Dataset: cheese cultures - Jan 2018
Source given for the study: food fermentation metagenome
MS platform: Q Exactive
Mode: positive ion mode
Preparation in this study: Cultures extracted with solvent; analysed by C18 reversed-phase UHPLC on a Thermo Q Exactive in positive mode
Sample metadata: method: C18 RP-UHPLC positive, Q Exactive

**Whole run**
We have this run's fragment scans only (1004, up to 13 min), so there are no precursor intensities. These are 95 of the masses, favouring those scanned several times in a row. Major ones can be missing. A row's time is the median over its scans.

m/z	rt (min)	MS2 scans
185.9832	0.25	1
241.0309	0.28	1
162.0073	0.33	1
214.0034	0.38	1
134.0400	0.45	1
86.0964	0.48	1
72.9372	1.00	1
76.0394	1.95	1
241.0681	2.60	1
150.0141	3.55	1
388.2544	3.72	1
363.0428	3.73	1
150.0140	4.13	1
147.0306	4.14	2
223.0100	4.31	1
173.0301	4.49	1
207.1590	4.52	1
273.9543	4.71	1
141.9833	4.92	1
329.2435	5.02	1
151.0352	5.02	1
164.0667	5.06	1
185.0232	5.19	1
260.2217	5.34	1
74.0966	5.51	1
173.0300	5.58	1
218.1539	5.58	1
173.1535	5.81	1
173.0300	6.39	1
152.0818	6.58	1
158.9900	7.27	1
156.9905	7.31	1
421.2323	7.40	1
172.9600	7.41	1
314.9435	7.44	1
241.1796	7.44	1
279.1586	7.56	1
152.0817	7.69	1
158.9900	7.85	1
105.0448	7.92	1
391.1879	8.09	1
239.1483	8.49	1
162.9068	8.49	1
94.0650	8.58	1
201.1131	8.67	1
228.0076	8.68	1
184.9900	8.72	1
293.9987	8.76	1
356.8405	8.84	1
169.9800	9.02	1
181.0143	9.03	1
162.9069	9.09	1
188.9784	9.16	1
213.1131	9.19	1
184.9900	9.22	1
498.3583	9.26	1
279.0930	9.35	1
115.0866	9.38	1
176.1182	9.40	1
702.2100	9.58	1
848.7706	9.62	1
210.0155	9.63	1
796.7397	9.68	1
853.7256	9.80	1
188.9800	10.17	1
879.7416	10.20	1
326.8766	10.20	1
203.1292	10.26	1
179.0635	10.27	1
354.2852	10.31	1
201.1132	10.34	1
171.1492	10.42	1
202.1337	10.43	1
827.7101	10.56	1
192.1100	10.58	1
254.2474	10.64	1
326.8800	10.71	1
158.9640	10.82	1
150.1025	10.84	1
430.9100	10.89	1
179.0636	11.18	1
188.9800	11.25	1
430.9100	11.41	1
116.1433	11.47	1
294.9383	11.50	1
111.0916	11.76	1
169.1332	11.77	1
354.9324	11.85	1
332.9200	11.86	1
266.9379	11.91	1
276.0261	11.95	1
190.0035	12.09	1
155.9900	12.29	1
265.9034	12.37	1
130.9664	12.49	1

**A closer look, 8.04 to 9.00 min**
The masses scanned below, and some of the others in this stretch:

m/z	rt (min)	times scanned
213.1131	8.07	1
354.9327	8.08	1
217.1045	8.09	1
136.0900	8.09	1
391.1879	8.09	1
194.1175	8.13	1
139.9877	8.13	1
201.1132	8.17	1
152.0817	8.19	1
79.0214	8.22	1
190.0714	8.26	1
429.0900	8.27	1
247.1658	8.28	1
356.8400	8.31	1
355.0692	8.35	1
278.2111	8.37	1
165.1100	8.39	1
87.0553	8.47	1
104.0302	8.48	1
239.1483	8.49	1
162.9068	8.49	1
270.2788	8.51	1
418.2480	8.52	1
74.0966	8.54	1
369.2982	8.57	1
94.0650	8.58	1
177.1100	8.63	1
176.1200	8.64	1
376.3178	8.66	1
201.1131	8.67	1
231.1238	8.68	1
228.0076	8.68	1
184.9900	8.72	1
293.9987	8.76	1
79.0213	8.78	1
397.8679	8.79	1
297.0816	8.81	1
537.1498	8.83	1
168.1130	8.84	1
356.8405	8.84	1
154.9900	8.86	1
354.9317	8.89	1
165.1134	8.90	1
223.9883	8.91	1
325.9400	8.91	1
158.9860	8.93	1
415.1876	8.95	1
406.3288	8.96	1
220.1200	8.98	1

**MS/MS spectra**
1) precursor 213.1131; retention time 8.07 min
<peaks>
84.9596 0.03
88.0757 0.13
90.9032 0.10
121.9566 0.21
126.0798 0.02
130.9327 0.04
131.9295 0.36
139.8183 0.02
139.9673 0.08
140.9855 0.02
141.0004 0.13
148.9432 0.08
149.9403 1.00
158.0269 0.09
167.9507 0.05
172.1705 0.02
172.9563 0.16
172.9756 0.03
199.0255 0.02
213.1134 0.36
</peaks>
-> Reads as inorganic or metal-containing ion. Confidence 0.80.

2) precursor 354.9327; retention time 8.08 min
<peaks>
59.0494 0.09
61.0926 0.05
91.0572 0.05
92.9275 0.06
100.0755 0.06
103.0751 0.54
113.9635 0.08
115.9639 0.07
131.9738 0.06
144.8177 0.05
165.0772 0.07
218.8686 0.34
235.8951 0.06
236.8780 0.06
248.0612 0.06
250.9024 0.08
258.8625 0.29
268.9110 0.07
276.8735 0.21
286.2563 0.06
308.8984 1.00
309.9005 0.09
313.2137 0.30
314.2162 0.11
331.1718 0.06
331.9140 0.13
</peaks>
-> Reads as inorganic or metal-containing ion. Confidence 0.80.

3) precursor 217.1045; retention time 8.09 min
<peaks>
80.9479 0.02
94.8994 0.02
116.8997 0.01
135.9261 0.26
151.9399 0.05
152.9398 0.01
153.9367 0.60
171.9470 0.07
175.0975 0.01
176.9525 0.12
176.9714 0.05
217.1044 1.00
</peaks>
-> Reads as inorganic or metal-containing ion. Confidence 0.80.

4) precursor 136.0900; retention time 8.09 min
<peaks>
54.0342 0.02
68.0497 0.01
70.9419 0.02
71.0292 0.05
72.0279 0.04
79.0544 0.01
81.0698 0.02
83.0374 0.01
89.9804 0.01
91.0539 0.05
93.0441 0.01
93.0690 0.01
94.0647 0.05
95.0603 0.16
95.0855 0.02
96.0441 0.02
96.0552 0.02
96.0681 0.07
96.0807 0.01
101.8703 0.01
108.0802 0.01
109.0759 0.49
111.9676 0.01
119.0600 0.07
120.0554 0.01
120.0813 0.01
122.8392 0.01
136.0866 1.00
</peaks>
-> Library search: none. No formula scored well.

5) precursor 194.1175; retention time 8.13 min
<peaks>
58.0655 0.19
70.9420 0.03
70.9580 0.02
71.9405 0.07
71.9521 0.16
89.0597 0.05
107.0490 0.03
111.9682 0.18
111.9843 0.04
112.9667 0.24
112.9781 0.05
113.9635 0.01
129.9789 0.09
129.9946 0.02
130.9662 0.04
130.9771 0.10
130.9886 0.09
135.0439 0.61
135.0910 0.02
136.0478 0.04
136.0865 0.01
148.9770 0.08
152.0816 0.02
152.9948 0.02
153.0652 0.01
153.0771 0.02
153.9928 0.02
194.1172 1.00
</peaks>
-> Ion C11H16NO2+, likely [M]+ of C11H16NO2; structure open.

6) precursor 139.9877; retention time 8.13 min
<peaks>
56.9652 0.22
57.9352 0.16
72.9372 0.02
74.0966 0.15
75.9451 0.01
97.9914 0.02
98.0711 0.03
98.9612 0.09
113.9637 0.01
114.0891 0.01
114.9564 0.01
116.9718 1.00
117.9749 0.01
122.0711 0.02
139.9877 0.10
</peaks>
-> Reads as inorganic or metal-containing ion. This scan alone may not settle the call. Confidence 0.77.

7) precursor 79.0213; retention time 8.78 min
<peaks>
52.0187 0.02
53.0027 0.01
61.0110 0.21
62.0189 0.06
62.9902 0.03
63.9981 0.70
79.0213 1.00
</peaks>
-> [M+H]+ of C2H6OS: Dimethyl sulfoxide, C[S+](C)[O-]. Confidence 0.90.
Peak formulas, by exact mass: m/z 79.0213 C2H7OS+ precursor; m/z 62.9902 CH3OS+ (CH4 lost); m/z 61.0110 C2H5S+ (H2O lost)
Ranked candidates for C2H6OS [M+H]+: Dimethyl sulfoxide, C[S+](C)[O-] (0.90); not listed (0.10)

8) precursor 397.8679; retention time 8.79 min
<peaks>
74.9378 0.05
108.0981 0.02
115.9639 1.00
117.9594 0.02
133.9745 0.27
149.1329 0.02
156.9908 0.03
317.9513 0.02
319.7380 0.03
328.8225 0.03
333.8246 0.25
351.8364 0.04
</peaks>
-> Reads as inorganic or metal-containing ion. Confidence 0.80.

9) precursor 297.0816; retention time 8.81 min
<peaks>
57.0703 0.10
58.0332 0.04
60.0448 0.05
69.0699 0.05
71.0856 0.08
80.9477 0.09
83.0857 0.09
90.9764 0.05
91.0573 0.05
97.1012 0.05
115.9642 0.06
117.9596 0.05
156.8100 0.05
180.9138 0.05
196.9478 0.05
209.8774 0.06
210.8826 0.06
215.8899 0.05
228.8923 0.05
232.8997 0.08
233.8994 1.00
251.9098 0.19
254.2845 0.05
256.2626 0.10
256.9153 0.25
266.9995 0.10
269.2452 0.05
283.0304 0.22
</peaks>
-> Reads as metal adduct ion. This scan alone may not settle the call. Confidence 0.71.

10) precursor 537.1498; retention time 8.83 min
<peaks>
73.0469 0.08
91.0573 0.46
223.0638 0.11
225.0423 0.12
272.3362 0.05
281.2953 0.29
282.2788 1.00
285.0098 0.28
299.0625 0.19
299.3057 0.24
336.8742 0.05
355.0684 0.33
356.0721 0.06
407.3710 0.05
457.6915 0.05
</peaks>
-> Reads as siloxane background ion. Confidence 0.95.

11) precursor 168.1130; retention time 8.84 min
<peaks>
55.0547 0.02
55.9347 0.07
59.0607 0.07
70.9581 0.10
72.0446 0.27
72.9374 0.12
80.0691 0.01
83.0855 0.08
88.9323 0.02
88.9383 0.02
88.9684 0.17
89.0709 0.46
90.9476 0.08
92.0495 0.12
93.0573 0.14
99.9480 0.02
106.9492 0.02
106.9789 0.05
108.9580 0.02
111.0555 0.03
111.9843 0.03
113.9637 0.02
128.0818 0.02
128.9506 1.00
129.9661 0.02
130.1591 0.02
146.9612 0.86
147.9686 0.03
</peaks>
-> Ion formula C8H14N3O+; adduct and structure open. This ion alone may not settle the call. Some main peaks are unassigned, so the spectrum may be mixed.

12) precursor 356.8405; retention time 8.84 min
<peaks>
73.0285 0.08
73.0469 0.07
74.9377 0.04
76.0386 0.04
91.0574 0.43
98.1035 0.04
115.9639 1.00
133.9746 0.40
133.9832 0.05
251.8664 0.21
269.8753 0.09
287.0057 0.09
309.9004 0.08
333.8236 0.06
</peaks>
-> Reads as inorganic or metal-containing ion. Confidence 0.80.

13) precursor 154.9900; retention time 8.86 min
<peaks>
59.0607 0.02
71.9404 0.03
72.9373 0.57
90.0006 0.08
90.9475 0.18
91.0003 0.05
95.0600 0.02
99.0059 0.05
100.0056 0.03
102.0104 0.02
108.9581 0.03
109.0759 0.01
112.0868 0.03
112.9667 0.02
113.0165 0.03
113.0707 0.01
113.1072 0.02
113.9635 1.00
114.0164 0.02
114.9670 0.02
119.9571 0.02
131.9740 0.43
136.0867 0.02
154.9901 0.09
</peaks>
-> Reads as inorganic or metal-containing ion. Confidence 0.80.

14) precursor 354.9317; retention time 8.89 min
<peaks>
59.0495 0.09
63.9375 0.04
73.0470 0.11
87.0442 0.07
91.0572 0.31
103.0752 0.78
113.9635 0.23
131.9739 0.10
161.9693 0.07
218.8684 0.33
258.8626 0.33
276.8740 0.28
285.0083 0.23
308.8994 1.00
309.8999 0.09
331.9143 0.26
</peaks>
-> Reads as inorganic or metal-containing ion. Confidence 0.80.

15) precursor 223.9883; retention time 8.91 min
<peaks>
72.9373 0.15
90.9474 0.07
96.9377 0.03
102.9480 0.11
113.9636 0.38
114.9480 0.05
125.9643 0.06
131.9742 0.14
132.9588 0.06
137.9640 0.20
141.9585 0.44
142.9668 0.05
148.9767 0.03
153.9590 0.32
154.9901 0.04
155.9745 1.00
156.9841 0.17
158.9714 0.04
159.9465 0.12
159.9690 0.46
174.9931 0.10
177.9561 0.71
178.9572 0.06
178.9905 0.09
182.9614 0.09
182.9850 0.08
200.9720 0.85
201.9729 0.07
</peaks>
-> Reads as inorganic or metal-containing ion. Confidence 0.80.

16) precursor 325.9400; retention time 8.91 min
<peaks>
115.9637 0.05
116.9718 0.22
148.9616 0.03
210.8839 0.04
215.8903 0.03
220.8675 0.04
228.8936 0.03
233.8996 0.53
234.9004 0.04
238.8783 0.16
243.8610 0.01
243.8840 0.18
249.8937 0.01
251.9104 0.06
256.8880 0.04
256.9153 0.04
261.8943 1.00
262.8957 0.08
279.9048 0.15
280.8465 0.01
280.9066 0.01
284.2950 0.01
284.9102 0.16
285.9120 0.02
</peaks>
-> Reads as inorganic or metal-containing ion. Confidence 0.80.

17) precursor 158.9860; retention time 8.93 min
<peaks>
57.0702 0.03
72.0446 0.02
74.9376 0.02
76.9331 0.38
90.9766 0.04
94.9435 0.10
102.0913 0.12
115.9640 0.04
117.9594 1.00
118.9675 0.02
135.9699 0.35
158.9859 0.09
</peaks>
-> Reads as inorganic or metal-containing ion. Confidence 0.80.

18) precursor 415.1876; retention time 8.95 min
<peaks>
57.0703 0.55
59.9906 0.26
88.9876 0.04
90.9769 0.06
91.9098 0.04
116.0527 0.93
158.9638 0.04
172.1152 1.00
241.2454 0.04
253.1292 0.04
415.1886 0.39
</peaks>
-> Tentative composition C18H36N2NaOS3+. This ion alone may not settle the call. Confidence 0.70.
Peak formulas, by exact mass: m/z 415.1886 C18H36N2NaOS3+ precursor; m/z 172.1152 C9H18NS+; m/z 116.0527 C5H10NS+; m/z 59.9906 CH2NS+; m/z 57.0703 C4H9+

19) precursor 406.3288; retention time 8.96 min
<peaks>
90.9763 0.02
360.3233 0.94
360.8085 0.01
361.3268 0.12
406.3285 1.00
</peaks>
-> Tentative composition C23H45NNaO3+. This scan alone may not settle the call. Confidence 0.86.
Peak formulas, by exact mass: m/z 406.3285 C23H45NNaO3+ precursor; m/z 360.3233 C22H43NNaO+ (CH2O2 lost)
Ranked candidates for C23H45NO3 [M+Na]+: Serinolamide A, CCCCCCCCCCCCCC=CCCC(=O)N(C)C(CO)COC (0.14); 11-(dodecanoylamino)undecanoic acid, CCCCCCCCCCCC(=O)NCCCCCCCCCCC(=O)O (0.03); not listed (0.83)

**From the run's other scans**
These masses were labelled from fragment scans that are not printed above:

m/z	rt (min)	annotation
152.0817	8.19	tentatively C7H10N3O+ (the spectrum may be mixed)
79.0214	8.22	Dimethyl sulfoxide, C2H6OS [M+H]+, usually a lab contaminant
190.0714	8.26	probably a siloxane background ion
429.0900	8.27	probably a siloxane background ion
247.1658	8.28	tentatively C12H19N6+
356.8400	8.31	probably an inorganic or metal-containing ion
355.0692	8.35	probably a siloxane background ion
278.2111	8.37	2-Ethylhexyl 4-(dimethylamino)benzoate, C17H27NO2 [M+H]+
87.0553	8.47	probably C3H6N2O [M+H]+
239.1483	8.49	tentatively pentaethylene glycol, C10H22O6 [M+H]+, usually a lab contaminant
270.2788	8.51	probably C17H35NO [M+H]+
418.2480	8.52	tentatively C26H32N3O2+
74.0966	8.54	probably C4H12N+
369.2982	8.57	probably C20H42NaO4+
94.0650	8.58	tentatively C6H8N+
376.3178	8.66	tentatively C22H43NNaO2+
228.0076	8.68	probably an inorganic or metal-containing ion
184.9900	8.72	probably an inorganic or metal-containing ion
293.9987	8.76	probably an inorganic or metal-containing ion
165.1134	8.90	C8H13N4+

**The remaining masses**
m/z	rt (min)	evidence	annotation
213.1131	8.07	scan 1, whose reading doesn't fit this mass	not assigned
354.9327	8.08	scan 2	probably an inorganic or metal-containing ion
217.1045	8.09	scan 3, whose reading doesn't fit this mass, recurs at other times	not assigned (perhaps background, or a peak's tail)
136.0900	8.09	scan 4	not assigned
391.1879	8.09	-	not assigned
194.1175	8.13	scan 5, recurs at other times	probably C11H16NO2 [M]+ (perhaps background, or a peak's tail)
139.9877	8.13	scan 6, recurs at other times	probably an inorganic or metal-containing ion (perhaps background, or a peak's tail)
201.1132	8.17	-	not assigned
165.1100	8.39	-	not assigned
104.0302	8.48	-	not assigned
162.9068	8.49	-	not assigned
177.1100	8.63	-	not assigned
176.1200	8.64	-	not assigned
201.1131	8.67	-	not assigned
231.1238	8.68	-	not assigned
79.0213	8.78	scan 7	Dimethyl sulfoxide, C2H6OS [M+H]+, usually a lab contaminant
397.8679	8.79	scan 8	probably an inorganic or metal-containing ion
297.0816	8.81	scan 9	probably a metal adduct ion
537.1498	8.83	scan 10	probably a siloxane background ion
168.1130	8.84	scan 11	probably C8H14N3O+ (the spectrum may be mixed)
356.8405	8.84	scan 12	probably an inorganic or metal-containing ion
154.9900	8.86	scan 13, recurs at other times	probably an inorganic or metal-containing ion (perhaps background, or a peak's tail)
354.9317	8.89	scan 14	probably an inorganic or metal-containing ion
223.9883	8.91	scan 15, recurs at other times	probably an inorganic or metal-containing ion (perhaps background, or a peak's tail)
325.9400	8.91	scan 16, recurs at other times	probably an inorganic or metal-containing ion (perhaps background, or a peak's tail)
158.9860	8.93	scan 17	probably an inorganic or metal-containing ion
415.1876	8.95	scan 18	tentatively C18H36N2NaOS3+
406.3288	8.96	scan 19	tentatively C23H45NNaO3+
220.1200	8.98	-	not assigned